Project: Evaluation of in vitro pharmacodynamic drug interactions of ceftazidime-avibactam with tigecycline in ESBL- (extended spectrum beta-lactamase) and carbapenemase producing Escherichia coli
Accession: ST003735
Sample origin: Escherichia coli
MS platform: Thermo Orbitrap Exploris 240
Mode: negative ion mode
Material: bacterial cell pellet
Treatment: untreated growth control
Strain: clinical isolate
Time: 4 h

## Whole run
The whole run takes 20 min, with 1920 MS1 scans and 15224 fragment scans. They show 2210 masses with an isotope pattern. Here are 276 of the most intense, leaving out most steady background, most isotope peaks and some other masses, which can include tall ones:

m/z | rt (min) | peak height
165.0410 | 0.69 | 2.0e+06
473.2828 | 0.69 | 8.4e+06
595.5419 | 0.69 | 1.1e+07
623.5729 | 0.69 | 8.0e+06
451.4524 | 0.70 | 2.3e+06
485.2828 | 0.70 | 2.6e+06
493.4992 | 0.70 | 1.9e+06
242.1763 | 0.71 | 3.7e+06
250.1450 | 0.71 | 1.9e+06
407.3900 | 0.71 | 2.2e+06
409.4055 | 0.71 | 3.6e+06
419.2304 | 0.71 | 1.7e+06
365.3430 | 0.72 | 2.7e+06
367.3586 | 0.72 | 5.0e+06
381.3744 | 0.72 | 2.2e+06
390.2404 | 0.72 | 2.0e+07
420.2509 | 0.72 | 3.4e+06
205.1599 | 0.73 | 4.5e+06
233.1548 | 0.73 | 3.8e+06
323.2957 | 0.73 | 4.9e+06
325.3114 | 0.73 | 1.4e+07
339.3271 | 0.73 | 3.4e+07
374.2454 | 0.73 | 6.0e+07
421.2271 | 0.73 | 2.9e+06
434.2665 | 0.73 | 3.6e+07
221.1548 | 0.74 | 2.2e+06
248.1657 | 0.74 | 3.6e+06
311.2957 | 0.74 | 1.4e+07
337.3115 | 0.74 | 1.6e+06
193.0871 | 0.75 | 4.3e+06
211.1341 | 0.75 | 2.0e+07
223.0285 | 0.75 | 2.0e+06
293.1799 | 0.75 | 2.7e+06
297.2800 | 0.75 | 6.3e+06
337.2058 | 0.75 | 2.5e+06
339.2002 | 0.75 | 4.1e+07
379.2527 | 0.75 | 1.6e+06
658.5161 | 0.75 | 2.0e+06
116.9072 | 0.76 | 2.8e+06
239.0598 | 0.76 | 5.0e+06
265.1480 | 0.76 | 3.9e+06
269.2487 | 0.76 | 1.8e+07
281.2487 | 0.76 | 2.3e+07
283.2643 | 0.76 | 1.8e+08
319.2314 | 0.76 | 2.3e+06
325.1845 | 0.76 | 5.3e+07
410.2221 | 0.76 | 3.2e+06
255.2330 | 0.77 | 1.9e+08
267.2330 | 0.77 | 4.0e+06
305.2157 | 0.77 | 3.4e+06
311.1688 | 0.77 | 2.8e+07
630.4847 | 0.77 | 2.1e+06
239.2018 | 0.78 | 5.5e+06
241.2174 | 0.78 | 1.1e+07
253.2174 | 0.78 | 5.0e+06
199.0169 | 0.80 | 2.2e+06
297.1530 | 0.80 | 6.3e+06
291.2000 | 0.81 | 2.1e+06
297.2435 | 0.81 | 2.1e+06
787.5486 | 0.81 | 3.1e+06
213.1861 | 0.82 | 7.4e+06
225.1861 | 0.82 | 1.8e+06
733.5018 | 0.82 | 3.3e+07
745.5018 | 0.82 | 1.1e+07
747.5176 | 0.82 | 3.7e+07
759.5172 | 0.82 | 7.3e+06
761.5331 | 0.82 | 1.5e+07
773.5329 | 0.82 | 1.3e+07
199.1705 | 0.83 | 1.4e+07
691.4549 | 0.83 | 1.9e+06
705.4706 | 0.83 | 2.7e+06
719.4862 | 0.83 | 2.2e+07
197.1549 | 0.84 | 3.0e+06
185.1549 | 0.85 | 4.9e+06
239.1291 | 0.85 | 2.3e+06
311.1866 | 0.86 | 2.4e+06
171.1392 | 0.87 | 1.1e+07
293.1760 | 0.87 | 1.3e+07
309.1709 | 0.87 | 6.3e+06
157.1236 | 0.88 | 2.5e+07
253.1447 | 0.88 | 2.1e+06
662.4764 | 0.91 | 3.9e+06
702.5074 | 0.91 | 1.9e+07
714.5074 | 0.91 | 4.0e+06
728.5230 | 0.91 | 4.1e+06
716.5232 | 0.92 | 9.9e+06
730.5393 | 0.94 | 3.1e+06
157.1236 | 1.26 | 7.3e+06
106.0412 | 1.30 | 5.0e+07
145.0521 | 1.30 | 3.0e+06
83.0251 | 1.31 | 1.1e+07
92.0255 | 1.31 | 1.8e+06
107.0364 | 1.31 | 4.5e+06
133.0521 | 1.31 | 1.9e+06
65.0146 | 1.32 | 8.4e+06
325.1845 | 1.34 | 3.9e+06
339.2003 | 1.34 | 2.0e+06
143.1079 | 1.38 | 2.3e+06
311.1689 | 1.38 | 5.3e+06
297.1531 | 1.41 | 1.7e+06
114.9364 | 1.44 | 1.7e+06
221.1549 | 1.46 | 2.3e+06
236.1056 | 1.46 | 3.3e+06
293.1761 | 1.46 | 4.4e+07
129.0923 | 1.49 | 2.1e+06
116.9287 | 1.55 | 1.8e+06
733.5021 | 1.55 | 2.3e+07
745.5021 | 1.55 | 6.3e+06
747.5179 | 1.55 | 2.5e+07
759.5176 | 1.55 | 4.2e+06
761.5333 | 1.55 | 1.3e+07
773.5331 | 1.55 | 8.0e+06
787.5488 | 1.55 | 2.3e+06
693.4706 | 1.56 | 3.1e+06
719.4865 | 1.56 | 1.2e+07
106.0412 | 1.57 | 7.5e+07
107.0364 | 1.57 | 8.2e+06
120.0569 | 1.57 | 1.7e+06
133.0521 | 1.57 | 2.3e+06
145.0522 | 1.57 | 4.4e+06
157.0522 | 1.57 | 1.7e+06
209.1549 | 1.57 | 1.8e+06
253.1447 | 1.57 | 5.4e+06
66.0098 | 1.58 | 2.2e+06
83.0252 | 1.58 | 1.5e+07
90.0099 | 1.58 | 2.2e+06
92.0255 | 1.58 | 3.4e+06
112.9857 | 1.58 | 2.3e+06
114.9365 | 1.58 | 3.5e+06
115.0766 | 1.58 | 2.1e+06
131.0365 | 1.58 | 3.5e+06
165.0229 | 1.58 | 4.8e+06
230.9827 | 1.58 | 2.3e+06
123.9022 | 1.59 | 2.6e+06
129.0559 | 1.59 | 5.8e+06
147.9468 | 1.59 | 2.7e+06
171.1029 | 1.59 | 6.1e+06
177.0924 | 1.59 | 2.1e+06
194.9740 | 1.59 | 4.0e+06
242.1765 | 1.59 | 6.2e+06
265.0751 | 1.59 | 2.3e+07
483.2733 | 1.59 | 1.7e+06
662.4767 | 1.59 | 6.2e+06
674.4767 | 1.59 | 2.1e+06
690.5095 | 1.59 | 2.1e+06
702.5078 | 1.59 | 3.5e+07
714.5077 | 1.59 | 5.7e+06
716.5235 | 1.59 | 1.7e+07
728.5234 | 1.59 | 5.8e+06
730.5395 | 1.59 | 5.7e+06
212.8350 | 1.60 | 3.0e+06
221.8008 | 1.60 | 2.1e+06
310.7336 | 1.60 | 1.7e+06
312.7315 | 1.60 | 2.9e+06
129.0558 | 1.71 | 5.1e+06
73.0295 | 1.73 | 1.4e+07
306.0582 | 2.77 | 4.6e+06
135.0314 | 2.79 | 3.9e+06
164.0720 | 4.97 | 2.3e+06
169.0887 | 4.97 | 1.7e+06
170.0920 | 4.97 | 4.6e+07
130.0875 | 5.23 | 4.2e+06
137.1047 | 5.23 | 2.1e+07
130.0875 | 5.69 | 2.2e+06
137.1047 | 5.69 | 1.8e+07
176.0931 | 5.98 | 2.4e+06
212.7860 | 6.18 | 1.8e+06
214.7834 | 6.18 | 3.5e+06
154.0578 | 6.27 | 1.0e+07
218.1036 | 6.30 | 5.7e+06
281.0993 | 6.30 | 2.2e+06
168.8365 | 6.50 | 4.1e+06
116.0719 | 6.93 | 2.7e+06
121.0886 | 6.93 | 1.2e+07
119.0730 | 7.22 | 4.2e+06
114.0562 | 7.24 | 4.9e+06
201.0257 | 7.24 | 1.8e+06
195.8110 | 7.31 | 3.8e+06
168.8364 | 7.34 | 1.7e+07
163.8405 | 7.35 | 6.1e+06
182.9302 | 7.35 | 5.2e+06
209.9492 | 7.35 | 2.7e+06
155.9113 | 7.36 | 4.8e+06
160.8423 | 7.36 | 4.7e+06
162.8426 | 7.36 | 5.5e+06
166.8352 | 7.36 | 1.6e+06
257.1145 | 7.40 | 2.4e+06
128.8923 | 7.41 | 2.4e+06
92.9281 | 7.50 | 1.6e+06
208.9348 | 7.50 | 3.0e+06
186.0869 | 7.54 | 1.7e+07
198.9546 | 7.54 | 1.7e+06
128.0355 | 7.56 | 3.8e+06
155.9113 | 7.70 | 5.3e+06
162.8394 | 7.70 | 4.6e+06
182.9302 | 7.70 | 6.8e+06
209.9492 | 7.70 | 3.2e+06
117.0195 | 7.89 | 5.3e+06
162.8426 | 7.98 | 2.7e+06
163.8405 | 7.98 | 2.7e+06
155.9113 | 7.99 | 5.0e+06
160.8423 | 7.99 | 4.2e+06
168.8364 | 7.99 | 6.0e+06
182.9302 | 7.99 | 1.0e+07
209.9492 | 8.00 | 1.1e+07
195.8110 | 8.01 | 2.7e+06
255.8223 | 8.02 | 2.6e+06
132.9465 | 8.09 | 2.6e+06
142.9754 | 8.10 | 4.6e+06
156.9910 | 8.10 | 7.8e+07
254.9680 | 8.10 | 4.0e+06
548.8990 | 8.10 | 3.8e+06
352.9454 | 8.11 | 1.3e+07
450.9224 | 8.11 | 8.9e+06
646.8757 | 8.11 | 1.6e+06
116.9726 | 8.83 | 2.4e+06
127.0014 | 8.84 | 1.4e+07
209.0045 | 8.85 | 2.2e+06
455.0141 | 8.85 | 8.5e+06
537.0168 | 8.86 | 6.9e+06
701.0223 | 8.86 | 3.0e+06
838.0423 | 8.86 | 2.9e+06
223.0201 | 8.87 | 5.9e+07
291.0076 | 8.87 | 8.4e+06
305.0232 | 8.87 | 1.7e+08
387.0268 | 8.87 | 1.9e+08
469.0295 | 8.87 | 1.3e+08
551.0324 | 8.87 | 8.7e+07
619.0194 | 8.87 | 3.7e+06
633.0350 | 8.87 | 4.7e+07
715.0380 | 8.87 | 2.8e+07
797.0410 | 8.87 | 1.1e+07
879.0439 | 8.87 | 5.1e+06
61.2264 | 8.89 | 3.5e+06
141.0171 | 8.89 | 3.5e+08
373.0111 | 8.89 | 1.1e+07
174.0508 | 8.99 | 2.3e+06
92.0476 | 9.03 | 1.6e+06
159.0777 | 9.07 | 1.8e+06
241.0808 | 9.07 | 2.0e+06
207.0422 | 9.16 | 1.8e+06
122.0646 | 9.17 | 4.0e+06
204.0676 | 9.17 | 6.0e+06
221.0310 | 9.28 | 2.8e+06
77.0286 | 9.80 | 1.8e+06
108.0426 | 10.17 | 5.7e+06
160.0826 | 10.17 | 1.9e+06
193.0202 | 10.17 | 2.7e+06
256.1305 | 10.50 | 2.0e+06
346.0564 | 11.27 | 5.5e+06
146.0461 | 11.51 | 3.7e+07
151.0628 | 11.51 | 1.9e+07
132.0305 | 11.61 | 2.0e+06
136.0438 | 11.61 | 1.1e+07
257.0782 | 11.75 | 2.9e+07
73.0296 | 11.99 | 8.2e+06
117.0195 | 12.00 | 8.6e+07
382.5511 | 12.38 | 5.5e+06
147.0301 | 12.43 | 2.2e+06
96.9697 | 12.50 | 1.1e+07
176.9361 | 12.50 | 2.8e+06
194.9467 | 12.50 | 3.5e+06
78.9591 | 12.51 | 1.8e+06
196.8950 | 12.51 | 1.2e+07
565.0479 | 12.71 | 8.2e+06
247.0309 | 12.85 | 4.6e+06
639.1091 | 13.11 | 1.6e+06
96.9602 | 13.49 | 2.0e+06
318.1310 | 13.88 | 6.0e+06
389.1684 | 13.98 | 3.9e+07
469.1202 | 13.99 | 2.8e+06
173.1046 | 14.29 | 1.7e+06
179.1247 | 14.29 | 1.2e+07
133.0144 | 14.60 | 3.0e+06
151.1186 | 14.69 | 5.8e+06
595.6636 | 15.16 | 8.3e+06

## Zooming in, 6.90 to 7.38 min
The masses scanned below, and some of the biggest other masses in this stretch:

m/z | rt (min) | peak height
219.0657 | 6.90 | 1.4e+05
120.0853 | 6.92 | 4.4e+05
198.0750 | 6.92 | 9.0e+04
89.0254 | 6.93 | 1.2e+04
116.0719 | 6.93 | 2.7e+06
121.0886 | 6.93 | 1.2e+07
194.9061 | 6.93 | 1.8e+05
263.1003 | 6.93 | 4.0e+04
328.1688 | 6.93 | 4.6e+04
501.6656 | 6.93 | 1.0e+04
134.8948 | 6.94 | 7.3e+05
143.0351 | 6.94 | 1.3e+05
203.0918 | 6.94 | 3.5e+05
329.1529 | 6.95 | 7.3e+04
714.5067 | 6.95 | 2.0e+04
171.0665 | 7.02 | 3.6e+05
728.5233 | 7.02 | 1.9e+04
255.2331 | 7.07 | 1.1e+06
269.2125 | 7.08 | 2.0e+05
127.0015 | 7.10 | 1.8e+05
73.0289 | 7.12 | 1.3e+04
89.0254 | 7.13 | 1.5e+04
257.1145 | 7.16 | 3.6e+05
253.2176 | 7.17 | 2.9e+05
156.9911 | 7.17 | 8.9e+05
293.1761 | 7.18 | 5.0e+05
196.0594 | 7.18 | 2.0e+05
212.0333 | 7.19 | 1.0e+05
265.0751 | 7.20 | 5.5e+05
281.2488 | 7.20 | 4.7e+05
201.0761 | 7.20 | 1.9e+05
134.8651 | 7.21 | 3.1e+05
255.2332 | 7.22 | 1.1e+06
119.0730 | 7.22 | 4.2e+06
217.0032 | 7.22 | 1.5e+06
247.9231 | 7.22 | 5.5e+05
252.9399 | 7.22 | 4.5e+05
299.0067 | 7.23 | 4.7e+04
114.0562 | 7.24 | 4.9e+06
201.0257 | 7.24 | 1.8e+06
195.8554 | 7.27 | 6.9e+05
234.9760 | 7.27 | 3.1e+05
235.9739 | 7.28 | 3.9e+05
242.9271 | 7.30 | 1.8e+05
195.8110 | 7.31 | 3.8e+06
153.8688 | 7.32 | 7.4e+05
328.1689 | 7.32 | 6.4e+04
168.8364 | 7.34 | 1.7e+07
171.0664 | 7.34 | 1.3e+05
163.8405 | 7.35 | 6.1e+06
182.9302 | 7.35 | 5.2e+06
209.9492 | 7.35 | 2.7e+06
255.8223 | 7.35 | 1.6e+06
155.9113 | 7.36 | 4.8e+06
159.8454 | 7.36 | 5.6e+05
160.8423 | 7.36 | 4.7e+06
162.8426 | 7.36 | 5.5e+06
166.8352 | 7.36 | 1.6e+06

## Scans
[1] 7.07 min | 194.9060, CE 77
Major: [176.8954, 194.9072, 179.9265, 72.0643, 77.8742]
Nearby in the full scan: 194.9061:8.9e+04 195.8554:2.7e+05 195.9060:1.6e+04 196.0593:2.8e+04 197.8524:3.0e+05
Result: Likely inorganic or metal-containing ion.

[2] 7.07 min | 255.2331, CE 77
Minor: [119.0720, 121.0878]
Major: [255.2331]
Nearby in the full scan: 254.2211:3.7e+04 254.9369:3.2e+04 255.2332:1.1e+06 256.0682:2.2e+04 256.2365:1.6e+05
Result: Ion formula probably C16H31O2-.

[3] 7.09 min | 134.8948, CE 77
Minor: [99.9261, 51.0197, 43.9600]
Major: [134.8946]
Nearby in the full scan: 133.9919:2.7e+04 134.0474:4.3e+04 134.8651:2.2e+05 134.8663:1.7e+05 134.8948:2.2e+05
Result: Likely inorganic or metal-containing ion. This scan alone may not settle the call. The spectrum may be mixed.

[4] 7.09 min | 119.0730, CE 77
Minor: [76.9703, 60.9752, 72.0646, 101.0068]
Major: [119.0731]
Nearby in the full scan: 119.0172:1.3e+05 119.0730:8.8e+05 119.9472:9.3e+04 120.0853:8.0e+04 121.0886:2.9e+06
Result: Likely inorganic or metal-containing ion.

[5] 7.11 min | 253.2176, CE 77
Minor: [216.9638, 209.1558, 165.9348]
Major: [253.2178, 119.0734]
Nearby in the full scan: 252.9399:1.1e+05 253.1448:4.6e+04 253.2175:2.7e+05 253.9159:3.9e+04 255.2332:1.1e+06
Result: Ion formula probably C16H29O2-.

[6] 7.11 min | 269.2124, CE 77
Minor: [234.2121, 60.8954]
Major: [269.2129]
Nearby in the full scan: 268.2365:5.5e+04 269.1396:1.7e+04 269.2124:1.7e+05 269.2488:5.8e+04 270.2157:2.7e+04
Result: Ion formula probably C16H29O3-. This scan alone may not settle the call.

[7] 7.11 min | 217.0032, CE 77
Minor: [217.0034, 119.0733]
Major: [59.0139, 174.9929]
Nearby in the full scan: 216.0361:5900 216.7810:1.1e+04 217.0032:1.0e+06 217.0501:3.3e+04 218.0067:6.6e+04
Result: Mass differences fit C2H2O to 174.9929. Formula candidates: C4H11O6P2-, score 0.38; C5H5N4O4S-, score 0.14. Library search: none.

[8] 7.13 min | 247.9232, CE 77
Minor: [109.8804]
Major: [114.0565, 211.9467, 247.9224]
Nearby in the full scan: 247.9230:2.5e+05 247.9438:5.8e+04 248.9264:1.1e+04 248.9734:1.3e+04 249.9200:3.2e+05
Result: Likely inorganic or metal-containing ion. This scan alone may not settle the call.

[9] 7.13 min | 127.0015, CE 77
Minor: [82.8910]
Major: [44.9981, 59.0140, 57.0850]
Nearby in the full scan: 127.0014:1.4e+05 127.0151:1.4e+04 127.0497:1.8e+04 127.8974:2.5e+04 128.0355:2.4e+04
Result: Reads as salt cluster ion (C3H4O4Na-). This scan alone may not settle the call.

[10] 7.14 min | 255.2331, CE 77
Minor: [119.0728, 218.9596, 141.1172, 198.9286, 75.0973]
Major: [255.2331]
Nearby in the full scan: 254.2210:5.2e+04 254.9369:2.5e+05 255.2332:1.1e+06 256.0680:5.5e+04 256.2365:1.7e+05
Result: Ion formula C16H31O2-; adduct and structure open.

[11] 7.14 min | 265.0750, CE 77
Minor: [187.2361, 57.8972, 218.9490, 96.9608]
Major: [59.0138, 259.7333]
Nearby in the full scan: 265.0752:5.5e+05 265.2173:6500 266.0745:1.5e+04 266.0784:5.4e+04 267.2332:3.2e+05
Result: Ion formula probably C10H17O6S-.
Peaks:
- 96.9608 HO4S-
- 59.0138 C2H3O2-

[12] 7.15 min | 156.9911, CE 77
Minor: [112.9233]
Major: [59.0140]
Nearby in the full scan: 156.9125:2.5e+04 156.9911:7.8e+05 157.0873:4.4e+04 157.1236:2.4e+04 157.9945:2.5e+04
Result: Mass differences fit H3PO4 to 59.0140. No formula scored well. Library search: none.

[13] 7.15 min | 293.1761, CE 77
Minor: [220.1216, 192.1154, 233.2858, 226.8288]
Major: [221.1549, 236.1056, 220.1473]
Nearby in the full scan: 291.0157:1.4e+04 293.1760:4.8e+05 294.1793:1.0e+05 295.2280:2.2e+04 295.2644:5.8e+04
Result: Formula candidates: C17H25O4-, score 0.85. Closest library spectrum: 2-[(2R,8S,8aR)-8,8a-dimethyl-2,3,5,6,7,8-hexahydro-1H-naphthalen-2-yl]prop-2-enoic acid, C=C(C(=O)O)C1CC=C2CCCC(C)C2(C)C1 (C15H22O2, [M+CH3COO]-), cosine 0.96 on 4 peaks; too weak to name it.

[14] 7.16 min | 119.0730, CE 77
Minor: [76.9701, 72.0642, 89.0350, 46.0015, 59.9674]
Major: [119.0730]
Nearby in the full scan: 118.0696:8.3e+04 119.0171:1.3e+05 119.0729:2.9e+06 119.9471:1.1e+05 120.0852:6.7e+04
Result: Likely inorganic or metal-containing ion. This scan alone may not settle the call.

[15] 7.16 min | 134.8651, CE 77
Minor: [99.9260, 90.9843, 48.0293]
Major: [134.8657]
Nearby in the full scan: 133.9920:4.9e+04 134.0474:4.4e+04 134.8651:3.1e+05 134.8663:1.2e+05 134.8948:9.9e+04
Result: Likely inorganic or metal-containing ion. This scan alone may not settle the call.

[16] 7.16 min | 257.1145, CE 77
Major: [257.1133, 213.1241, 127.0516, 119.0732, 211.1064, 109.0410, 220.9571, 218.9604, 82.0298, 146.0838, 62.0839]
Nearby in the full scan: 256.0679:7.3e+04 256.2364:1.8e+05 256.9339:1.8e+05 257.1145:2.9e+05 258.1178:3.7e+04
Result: Ion formula C11H17N2O5-; adduct and structure open. Class: Carboxylic acids and derivatives. This scan alone may not settle the call.
Peaks:
- 257.1133 C11H17N2O5- (precursor)
- 213.1241 C10H17N2O3- (loss of CO2)
- 127.0516 C5H7N2O2-
- 119.0732 C8H9N-•
- 109.0410 C5H5N2O-
- 82.0298 C4H4NO-

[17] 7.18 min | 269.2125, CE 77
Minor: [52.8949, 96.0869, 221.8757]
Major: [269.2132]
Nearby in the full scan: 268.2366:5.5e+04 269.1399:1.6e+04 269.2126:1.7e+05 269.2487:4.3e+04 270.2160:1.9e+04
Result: Ion formula C16H29O3-; adduct and structure open. May be an in-source fragment.

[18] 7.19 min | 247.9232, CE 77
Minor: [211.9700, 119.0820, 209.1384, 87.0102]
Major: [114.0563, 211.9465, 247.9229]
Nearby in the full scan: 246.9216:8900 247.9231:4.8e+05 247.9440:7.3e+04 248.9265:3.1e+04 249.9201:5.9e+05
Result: Likely inorganic or metal-containing ion. This scan alone may not settle the call.

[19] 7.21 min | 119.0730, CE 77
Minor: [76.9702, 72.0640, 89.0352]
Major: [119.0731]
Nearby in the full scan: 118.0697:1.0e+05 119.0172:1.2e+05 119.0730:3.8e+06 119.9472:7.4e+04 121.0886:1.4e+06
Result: Likely inorganic or metal-containing ion. This scan alone may not settle the call.

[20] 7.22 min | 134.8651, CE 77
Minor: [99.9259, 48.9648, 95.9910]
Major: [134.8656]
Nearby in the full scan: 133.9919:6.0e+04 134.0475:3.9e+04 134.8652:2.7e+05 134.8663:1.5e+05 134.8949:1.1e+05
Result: Likely inorganic or metal-containing ion. This scan alone may not settle the call. The spectrum may be mixed.

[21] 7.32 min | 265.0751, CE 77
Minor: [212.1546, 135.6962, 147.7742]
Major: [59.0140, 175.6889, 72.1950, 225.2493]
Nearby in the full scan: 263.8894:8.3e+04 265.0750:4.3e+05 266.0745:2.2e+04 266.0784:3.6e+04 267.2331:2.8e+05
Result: Ion formula C10H17O6S-; adduct and structure open. This scan alone may not settle the call. Much of the strong signal is not assigned to this ion.

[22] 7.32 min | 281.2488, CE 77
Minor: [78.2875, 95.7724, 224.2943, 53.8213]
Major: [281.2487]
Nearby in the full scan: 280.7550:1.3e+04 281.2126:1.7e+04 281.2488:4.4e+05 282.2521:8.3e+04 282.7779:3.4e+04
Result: Ion formula C18H33O2-; adduct and structure open. This scan alone may not settle the call.

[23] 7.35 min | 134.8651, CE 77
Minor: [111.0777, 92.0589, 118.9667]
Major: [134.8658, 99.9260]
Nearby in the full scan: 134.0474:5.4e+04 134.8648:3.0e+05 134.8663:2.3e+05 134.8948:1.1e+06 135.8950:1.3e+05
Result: Likely inorganic or metal-containing ion. The spectrum may be mixed.

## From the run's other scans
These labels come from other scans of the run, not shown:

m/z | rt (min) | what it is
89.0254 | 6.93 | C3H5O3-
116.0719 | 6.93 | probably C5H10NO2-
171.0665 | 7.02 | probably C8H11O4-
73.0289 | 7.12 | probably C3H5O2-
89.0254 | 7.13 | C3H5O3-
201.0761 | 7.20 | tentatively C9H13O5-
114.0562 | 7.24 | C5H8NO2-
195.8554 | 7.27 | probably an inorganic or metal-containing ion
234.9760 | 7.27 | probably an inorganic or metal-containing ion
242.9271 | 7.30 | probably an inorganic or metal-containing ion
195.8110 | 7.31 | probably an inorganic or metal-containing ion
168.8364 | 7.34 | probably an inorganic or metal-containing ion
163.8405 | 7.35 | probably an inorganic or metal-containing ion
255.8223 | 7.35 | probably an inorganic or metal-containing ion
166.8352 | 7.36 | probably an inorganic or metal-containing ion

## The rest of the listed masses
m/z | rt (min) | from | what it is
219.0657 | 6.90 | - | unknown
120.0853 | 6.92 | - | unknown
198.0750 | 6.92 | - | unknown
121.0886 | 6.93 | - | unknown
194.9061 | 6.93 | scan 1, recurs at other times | probably an inorganic or metal-containing ion (perhaps background, or a peak's tail)
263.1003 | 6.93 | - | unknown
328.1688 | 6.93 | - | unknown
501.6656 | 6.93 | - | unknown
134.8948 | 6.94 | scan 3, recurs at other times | probably an inorganic or metal-containing ion (perhaps background, or a peak's tail)
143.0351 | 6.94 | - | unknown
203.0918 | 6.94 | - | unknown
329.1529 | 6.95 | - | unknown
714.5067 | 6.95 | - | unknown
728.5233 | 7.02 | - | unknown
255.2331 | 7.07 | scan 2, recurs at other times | tentatively C16H31O2- (perhaps background, or a peak's tail)
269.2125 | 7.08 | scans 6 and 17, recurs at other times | tentatively C16H29O3- (perhaps background, or a peak's tail)
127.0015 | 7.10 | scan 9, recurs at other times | probably a salt cluster ion (perhaps background, or a peak's tail)
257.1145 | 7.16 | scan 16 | probably C11H17N2O5-
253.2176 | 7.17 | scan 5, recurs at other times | tentatively C16H29O2- (perhaps background, or a peak's tail)
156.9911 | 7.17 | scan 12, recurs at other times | unknown (perhaps background, or a peak's tail)
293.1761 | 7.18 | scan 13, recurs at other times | unknown (perhaps background, or a peak's tail)
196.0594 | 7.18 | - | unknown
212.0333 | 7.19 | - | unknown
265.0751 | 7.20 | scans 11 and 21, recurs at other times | tentatively C10H17O6S- (perhaps background, or a peak's tail)
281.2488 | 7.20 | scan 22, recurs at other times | probably C18H33O2- (perhaps background, or a peak's tail)
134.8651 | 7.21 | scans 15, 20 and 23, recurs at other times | probably an inorganic or metal-containing ion (perhaps background, or a peak's tail)
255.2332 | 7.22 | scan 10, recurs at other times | probably C16H31O2- (perhaps background, or a peak's tail)
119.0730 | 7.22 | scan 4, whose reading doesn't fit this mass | unknown
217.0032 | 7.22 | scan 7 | unknown
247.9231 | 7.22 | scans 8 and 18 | probably an inorganic or metal-containing ion
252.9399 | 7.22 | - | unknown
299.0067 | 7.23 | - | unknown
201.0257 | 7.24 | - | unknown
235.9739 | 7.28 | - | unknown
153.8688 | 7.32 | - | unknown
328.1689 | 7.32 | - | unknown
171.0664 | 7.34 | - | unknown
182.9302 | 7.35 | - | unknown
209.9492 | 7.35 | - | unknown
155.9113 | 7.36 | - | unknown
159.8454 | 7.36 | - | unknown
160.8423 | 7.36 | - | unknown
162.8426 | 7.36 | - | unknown